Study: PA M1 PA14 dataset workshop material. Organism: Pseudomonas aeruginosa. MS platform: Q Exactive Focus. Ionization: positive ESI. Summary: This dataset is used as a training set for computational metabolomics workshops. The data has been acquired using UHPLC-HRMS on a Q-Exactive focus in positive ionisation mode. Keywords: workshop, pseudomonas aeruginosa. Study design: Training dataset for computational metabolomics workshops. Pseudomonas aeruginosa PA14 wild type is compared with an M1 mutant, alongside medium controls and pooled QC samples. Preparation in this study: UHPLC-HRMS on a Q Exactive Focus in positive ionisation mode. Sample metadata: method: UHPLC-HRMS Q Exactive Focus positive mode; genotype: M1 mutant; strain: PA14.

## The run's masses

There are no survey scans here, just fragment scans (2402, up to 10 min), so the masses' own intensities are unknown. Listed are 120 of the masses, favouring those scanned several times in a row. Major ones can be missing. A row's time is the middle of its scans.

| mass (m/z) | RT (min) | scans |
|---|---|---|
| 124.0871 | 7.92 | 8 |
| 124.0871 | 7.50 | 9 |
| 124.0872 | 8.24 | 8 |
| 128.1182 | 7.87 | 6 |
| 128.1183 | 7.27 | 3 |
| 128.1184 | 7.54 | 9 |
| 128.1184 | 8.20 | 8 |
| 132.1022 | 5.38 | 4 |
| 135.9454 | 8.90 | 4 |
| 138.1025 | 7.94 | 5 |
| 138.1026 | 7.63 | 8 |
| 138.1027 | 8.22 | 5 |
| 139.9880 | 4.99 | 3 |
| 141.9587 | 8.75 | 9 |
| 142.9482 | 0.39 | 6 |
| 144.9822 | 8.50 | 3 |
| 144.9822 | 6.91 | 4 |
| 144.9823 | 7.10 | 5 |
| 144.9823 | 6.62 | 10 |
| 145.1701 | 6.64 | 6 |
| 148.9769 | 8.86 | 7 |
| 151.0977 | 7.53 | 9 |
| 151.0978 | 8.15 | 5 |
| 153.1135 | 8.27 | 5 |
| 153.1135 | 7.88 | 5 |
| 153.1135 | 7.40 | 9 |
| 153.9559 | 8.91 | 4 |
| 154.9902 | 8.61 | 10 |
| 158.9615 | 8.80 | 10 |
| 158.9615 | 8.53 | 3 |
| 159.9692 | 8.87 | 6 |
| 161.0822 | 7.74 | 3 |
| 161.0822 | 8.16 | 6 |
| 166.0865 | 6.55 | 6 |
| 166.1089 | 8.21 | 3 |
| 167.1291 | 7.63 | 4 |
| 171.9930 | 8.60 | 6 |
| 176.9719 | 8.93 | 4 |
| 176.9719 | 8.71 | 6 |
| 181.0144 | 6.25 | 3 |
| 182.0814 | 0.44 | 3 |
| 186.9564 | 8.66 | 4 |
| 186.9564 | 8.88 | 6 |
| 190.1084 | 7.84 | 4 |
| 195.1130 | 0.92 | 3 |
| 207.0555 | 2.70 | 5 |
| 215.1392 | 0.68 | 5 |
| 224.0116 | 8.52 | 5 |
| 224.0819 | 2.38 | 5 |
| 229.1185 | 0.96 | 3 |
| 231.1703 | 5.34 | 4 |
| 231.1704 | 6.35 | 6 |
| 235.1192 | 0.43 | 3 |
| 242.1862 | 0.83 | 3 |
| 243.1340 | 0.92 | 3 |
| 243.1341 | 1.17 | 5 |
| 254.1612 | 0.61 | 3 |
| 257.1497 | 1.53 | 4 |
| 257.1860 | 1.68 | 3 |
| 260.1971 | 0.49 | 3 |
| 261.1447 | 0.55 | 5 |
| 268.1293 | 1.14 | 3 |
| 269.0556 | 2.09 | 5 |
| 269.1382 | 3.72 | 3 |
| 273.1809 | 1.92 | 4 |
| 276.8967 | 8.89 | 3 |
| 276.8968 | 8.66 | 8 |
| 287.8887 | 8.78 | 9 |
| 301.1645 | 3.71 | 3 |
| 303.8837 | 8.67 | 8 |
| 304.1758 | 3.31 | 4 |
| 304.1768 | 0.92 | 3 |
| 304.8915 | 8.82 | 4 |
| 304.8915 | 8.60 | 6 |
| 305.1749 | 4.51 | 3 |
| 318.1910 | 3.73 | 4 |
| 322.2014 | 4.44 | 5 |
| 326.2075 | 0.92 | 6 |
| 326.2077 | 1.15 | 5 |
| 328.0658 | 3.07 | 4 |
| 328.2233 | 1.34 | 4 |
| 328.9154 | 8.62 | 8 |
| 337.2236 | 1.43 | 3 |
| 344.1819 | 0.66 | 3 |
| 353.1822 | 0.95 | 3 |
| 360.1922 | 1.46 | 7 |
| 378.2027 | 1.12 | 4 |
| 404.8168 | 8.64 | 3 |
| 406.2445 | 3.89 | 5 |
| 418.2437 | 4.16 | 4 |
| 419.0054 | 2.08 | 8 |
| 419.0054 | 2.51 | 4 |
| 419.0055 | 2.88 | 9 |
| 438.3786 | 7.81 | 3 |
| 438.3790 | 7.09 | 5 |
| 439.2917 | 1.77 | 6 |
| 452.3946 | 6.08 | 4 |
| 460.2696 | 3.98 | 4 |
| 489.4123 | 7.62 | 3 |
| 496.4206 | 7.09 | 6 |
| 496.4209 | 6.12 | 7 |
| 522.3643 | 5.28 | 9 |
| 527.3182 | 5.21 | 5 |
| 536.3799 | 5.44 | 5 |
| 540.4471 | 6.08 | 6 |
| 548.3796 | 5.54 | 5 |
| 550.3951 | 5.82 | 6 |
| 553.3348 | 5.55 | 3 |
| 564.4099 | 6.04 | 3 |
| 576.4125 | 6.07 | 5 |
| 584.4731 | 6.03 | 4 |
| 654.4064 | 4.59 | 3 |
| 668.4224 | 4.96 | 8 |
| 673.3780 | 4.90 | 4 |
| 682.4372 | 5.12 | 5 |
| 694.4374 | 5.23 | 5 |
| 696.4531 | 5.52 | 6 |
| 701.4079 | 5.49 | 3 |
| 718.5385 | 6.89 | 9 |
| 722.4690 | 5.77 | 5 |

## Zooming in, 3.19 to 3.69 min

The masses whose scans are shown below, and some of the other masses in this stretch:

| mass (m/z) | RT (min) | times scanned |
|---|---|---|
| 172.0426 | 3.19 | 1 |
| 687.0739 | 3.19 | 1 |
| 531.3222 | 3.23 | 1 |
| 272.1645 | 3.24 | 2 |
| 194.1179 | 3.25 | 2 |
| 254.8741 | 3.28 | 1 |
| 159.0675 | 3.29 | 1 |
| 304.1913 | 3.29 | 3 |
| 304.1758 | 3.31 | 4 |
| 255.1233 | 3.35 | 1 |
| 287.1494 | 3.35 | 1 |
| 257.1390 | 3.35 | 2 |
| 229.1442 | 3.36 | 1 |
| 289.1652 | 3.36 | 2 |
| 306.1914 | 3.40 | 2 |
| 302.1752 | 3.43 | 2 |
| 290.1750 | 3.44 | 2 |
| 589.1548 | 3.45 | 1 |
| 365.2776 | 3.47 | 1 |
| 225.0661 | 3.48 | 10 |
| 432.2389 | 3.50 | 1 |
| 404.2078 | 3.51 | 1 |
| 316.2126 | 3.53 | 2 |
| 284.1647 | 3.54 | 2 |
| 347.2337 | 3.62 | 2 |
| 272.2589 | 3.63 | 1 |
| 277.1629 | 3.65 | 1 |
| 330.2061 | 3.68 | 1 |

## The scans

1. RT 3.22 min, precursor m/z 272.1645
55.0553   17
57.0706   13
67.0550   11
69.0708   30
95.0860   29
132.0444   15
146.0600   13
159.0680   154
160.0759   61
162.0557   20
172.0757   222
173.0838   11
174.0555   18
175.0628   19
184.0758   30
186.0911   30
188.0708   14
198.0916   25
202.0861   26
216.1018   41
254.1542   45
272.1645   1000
Ion formula C17H22NO2+; adduct and structure open. Class: Quinolines and derivatives.
Peak formulas, by exact mass:
  57.0706: C4H9+
  67.0550: C5H7+
  69.0708: C5H9+
  95.0860: C7H11+ (loss of C10H11NO2)
  132.0444: C8H6NO+ (loss of C9H16O)
  146.0600: C9H8NO+ (loss of C8H14O)
  159.0680: C10H9NO+•
  160.0759: C10H10NO+ (loss of C7H12O)
  162.0557: C9H8NO2+ (loss of C8H14)
  172.0757: C11H10NO+ (loss of C6H12O)
  174.0555: C10H8NO2+ (loss of C7H14)
  184.0758: C12H10NO+ (loss of C5H12O)
  186.0911: C12H12NO+ (loss of C5H10O)
  188.0708: C11H10NO2+ (loss of C6H12)
  198.0916: C13H12NO+ (loss of C4H10O)
  202.0861: C12H12NO2+ (loss of C5H10)
  216.1018: C13H14NO2+ (loss of C4H8)
  254.1542: C17H20NO+ (loss of H2O)
  272.1645: precursor

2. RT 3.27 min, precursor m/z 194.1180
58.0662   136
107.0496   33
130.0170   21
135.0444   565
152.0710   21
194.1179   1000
Tentatively (4-carboxyphenyl)methyl-trimethylazanium, C[N+](C)(C)Cc1ccc(C(=O)O)cc1 (C11H16NO2, [M]+).
Peak formulas, by exact mass:
  58.0662: C3H8N+ (loss of C8H8O2)
  107.0496: C7H7O+ (loss of C4H9NO)
  135.0444: C8H7O2+ (loss of C3H9N)
  194.1179: precursor
Candidates for C11H16NO2 [M]+, with the chance of each:
  (4-carboxyphenyl)methyl-trimethylazanium, C[N+](C)(C)Cc1ccc(C(=O)O)cc1 (58%)
  (3-carboxyphenyl)methyl-trimethylazanium, C[N+](C)(C)Cc1cccc(C(=O)O)c1 (6%)
  something else (36%)

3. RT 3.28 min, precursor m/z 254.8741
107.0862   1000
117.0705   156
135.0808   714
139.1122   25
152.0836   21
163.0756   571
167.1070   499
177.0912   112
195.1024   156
No confident match or formula.

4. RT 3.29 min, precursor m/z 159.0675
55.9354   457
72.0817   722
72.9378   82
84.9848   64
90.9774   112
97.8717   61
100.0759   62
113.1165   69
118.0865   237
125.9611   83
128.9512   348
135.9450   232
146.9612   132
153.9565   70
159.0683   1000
Unassigned.

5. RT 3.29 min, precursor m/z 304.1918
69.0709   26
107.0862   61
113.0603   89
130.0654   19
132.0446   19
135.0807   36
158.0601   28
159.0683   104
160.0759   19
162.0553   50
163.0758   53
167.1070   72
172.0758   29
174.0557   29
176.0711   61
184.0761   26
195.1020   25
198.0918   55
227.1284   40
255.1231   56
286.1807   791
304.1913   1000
Ion formula C18H26NO3+; adduct and structure open. Class: Quinolines and derivatives.
Peak formulas, by exact mass:
  107.0862: C8H11+ (loss of C10H15NO3)
  113.0603: C6H9O2+ (loss of C12H17NO)
  135.0807: C9H11O+ (loss of C9H15NO2)
  159.0683: C10H9NO+•
  162.0553: C9H8NO2+ (loss of C9H18O)
  163.0758: C10H11O2+ (loss of C8H15NO)
  167.1070: C10H15O2+ (loss of C8H11NO)
  176.0711: C10H10NO2+ (loss of C8H16O)
  286.1807: C18H24NO2+ (loss of H2O)
  304.1913: precursor

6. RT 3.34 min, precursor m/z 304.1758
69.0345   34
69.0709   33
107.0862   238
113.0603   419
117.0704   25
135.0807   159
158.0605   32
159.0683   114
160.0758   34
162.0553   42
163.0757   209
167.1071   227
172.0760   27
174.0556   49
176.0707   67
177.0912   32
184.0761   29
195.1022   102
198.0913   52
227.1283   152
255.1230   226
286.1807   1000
Ion formula C14H26NO6+; adduct and structure open. A better scan would help confirm this.
Peak formulas, by exact mass:
  107.0862: C8H11+ (loss of C6H15NO6)
  113.0603: C6H9O2+ (loss of C8H17NO4)
  135.0807: C9H11O+
  159.0683: C10H9NO+•
  162.0553: C9H8NO2+
  163.0757: C10H11O2+
  167.1071: C10H15O2+ (loss of C4H11NO4)
  195.1022: C11H15O3+
  227.1283: C12H19O4+ (loss of C2H7NO2)
  255.1230: C13H19O5+

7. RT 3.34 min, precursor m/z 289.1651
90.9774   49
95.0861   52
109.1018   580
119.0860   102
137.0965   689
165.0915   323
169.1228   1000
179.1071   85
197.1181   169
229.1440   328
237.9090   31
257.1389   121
Likely formula C14H24O6 ([M+H]+, ion C14H25O6+). Class: Fatty Acyls.
Peak formulas, by exact mass:
  95.0861: C7H11+ (loss of C7H14O6)
  109.1018: C8H13+ (loss of C6H12O6)
  119.0860: C9H11+
  137.0965: C9H13O+ (loss of C5H12O5)
  169.1228: C10H17O2+ (loss of C4H8O4)
  179.1071: C11H15O2+
  197.1181: C11H17O3+ (loss of C3H8O3)
  229.1440: C12H21O4+ (loss of C2H4O2)
  257.1389: C13H21O5+ (loss of CH4O)

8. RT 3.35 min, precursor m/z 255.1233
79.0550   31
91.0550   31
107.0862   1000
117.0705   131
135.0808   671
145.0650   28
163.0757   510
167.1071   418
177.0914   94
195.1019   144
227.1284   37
Ion formula C13H19O5+; adduct and structure open.
Peak formulas, by exact mass:
  107.0862: C8H11+ (loss of C5H8O5)
  117.0705: C9H9+ (loss of C4H10O5)
  135.0808: C9H11O+ (loss of C4H8O4)
  163.0757: C10H11O2+ (loss of C3H8O3)
  167.1071: C10H15O2+ (loss of C3H4O3)
  177.0914: C11H13O2+ (loss of C2H6O3)
  195.1019: C11H15O3+ (loss of C2H4O2)

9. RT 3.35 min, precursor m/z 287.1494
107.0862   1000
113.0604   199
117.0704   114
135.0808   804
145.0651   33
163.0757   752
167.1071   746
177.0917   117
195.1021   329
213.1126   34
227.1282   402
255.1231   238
Likely formula C14H22O6 ([M+H]+, ion C14H23O6+).
Peak formulas, by exact mass:
  107.0862: C8H11+ (loss of C6H12O6)
  113.0604: C6H9O2+ (loss of C8H14O4)
  117.0704: C9H9+
  135.0808: C9H11O+ (loss of C5H12O5)
  167.1071: C10H15O2+ (loss of C4H8O4)
  177.0917: C11H13O2+
  195.1021: C11H15O3+ (loss of C3H8O3)
  227.1282: C12H19O4+ (loss of C2H4O2)
  255.1231: C13H19O5+ (loss of CH4O)

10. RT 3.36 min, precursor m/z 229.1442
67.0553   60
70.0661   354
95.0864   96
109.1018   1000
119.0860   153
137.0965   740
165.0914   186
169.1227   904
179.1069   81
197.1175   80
Losses from the precursor: C2H4O2 to 169.1227. Low-mass fragments fit 169.1227 C10H17O2+, 137.0965 C9H13O+, 109.1018 C8H13+.

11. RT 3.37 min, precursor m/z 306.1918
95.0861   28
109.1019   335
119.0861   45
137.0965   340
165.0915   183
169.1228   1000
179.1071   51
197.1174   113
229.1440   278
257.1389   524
Elutes with scan 7, and together they fit one molecule, C14H24O6, as [M+H]+ there and [M+NH4]+ here. So this ion is probably C14H28NO6+.
Peak formulas, by exact mass:
  109.1019: C8H13+ (loss of C6H15NO6)
  119.0861: C9H11+
  137.0965: C9H13O+
  165.0915: C10H13O2+
  169.1228: C10H17O2+ (loss of C4H11NO4)
  179.1071: C11H15O2+
  197.1174: C11H17O3+
  229.1440: C12H21O4+ (loss of C2H7NO2)
  257.1389: C13H21O5+

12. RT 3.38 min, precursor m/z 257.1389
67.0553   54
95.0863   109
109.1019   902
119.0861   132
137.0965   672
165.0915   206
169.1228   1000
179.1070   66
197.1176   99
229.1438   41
Likely formula C13H20O5 ([M+H]+, ion C13H21O5+).
Peak formulas, by exact mass:
  67.0553: C5H7+ (loss of C8H14O5)
  95.0863: C7H11+ (loss of C6H10O5)
  109.1019: C8H13+ (loss of C5H8O5)
  119.0861: C9H11+ (loss of C4H10O5)
  137.0965: C9H13O+ (loss of C4H8O4)
  165.0915: C10H13O2+ (loss of C3H8O3)
  169.1228: C10H17O2+ (loss of C3H4O3)
  179.1070: C11H15O2+ (loss of C2H6O3)
  197.1176: C11H17O3+ (loss of C2H4O2)
  229.1438: C12H21O4+ (loss of CO)

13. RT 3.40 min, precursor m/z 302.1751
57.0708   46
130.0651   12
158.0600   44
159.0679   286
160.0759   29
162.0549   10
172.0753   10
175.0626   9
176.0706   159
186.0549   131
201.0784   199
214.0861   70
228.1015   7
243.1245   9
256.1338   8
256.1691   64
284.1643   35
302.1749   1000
Likely formula C18H23NO3 ([M+H]+, ion C18H24NO3+). Class: Quinolines and derivatives.
Peak formulas, by exact mass:
  57.0708: C4H9+
  130.0651: C9H8N+ (loss of C9H16O3)
  158.0600: C10H8NO+ (loss of C8H16O2)
  159.0679: C10H9NO+•
  160.0759: C10H10NO+ (loss of C8H14O2)
  176.0706: C10H10NO2+ (loss of C8H14O)
  186.0549: C11H8NO2+ (loss of C7H16O)
  201.0784: C12H11NO2+•
  214.0861: C13H12NO2+ (loss of C5H12O)
  256.1691: C17H22NO+ (loss of CH2O2)
  284.1643: C18H22NO2+ (loss of H2O)
  302.1749: precursor

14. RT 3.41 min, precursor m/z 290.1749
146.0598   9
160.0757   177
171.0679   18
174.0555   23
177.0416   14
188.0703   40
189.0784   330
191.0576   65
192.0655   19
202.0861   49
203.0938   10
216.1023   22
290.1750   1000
Ion formula C17H24NO3+; adduct and structure open. Class: Quinolines and derivatives.
Peak formulas, by exact mass:
  160.0757: C10H10NO+ (loss of C7H14O2)
  174.0555: C10H8NO2+ (loss of C7H16O)
  188.0703: C11H10NO2+ (loss of C6H14O)
  189.0784: C11H11NO2+•
  191.0576: C10H9NO3+•
  192.0655: C10H10NO3+ (loss of C7H14)
  202.0861: C12H12NO2+ (loss of C5H12O)
  216.1023: C13H14NO2+ (loss of C4H10O)
  290.1750: precursor

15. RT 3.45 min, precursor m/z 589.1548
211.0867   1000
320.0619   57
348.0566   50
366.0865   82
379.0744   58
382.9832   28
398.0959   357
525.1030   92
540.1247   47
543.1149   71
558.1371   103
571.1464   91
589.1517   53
Formula only (level 4): C22H21FN10O9, [M+H]+.
Peak formulas, by exact mass:
  211.0867: C13H11N2O+
  366.0865: C15H9FN9O2+
  525.1030: C20H14FN10O7+
  540.1247: C21H18N9O9+ (loss of CH4FN)
  543.1149: C20H16FN10O8+ (loss of C2H6O)
  558.1371: C21H19FN10O8+•
  571.1464: C22H20FN10O8+ (loss of H2O)
  589.1517: precursor

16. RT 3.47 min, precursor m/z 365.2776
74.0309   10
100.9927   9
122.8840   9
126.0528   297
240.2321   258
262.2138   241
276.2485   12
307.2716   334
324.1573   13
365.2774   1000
[M+Na]+ of C19H38N2O3: Lauramidopropyl betaine, CCCCCCCCCCCC(=O)NCCC[N+](C)(C)CC(=O)[O-], or an isomer much like it. Class: Carboxylic acids and derivatives.
Peak formulas, by exact mass:
  126.0528: C4H9NNaO2+
  240.2321: C15H30NO+ (loss of C4H8NNaO2)
  262.2138: C15H29NNaO+ (loss of C4H9NO2)
  307.2716: C17H36N2NaO+ (loss of C2H2O2)
  365.2774: precursor

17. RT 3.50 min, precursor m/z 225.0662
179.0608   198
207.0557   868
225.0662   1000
Likely phenazine-1-carboxylic acid, O=C(O)c1cccc2nc3ccccc3nc12 (C13H8N2O2, [M+H]+). Class: Diazanaphthalenes.
Peak formulas, by exact mass:
  179.0608: C12H7N2+ (loss of CH2O2)
  207.0557: C13H7N2O+ (loss of H2O)
  225.0662: precursor
Candidates for C13H8N2O2 [M+H]+, with the chance of each:
  phenazine-1-carboxylic acid, O=C(O)c1cccc2nc3ccccc3nc12 (90%)
  something else (10%)

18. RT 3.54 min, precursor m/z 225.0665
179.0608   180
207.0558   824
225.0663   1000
Likely phenazine-1-carboxylic acid, O=C(O)c1cccc2nc3ccccc3nc12 (C13H8N2O2, [M+H]+). Class: Diazanaphthalenes.
Peak formulas, by exact mass:
  179.0608: C12H7N2+ (loss of CH2O2)
  207.0558: C13H7N2O+ (loss of H2O)
  225.0663: precursor
Candidates for C13H8N2O2 [M+H]+, with the chance of each:
  phenazine-1-carboxylic acid, O=C(O)c1cccc2nc3ccccc3nc12 (90%)
  something else (10%)

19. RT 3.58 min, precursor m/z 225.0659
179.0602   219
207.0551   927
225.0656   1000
Likely phenazine-1-carboxylic acid, O=C(O)c1cccc2nc3ccccc3nc12 (C13H8N2O2, [M+H]+). Class: Diazanaphthalenes.
Peak formulas, by exact mass:
  179.0602: C12H7N2+ (loss of CH2O2)
  207.0551: C13H7N2O+ (loss of H2O)
  225.0656: precursor
Candidates for C13H8N2O2 [M+H]+, with the chance of each:
  phenazine-1-carboxylic acid, O=C(O)c1cccc2nc3ccccc3nc12 (90%)
  something else (10%)

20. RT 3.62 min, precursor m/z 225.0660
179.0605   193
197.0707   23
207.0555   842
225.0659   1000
Likely phenazine-1-carboxylic acid, O=C(O)c1cccc2nc3ccccc3nc12 (C13H8N2O2, [M+H]+). Class: Diazanaphthalenes.
Peak formulas, by exact mass:
  179.0605: C12H7N2+ (loss of CH2O2)
  207.0555: C13H7N2O+ (loss of H2O)
  225.0659: precursor
Candidates for C13H8N2O2 [M+H]+, with the chance of each:
  phenazine-1-carboxylic acid, O=C(O)c1cccc2nc3ccccc3nc12 (90%)
  something else (10%)

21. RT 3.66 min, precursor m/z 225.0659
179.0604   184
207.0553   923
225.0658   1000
Likely phenazine-1-carboxylic acid, O=C(O)c1cccc2nc3ccccc3nc12 (C13H8N2O2, [M+H]+). Class: Diazanaphthalenes.
Peak formulas, by exact mass:
  179.0604: C12H7N2+ (loss of CH2O2)
  207.0553: C13H7N2O+ (loss of H2O)
  225.0658: precursor
Candidates for C13H8N2O2 [M+H]+, with the chance of each:
  phenazine-1-carboxylic acid, O=C(O)c1cccc2nc3ccccc3nc12 (90%)
  something else (10%)

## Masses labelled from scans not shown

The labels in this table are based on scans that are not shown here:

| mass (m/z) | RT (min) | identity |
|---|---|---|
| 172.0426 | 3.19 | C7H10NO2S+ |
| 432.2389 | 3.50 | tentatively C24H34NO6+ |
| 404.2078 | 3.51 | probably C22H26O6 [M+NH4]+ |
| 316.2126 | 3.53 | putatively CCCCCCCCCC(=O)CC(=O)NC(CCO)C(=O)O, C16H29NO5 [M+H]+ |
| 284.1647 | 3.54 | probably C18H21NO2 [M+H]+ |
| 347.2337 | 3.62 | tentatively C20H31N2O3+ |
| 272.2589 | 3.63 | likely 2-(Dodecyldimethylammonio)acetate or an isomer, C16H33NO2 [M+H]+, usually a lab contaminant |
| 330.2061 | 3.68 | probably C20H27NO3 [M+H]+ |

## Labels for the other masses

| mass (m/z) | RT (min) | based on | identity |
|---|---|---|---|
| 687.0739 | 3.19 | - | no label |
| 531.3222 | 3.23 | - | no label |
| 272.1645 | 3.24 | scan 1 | C17H22NO2+ |
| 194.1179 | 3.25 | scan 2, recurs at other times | tentatively (4-carboxyphenyl)methyl-trimethylazanium, C11H16NO2 [M]+, usually a lab contaminant (perhaps background, or a peak's tail) |
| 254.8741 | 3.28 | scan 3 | no label |
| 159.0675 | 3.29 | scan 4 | no label |
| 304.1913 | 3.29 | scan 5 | C18H26NO3+ |
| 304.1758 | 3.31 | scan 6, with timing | probably [M+NH4]+ of the molecule that gives 287.1494 (C14H22O6) |
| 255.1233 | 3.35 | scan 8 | C13H19O5+ |
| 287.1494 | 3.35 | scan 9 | probably C14H22O6 [M+H]+ |
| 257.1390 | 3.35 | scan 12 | probably C13H20O5 [M+H]+ |
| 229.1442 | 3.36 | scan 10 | no label |
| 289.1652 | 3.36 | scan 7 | probably C14H24O6 [M+H]+ |
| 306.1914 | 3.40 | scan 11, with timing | probably [M+NH4]+ of the molecule that gives 289.1652 (C14H24O6) |
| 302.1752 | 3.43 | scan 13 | probably C18H23NO3 [M+H]+ |
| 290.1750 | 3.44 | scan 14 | C17H24NO3+ |
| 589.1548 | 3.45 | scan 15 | probably C22H21FN10O9 [M+H]+ |
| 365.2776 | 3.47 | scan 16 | Lauramidopropyl betaine or an isomer, C19H38N2O3 [M+Na]+, usually a lab contaminant |
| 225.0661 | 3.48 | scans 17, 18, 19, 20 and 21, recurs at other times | likely phenazine-1-carboxylic acid, C13H8N2O2 [M+H]+ (perhaps background, or a peak's tail) |
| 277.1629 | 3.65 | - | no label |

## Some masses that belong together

- At 3.35 min, 2 masses probably come from one molecule, C14H22O6: 287.1494 [M+H]+ and 304.1758 [M+NH4]+.
- At 3.36 min, 2 masses probably come from one molecule, C14H24O6: 289.1652 [M+H]+ and 306.1914 [M+NH4]+.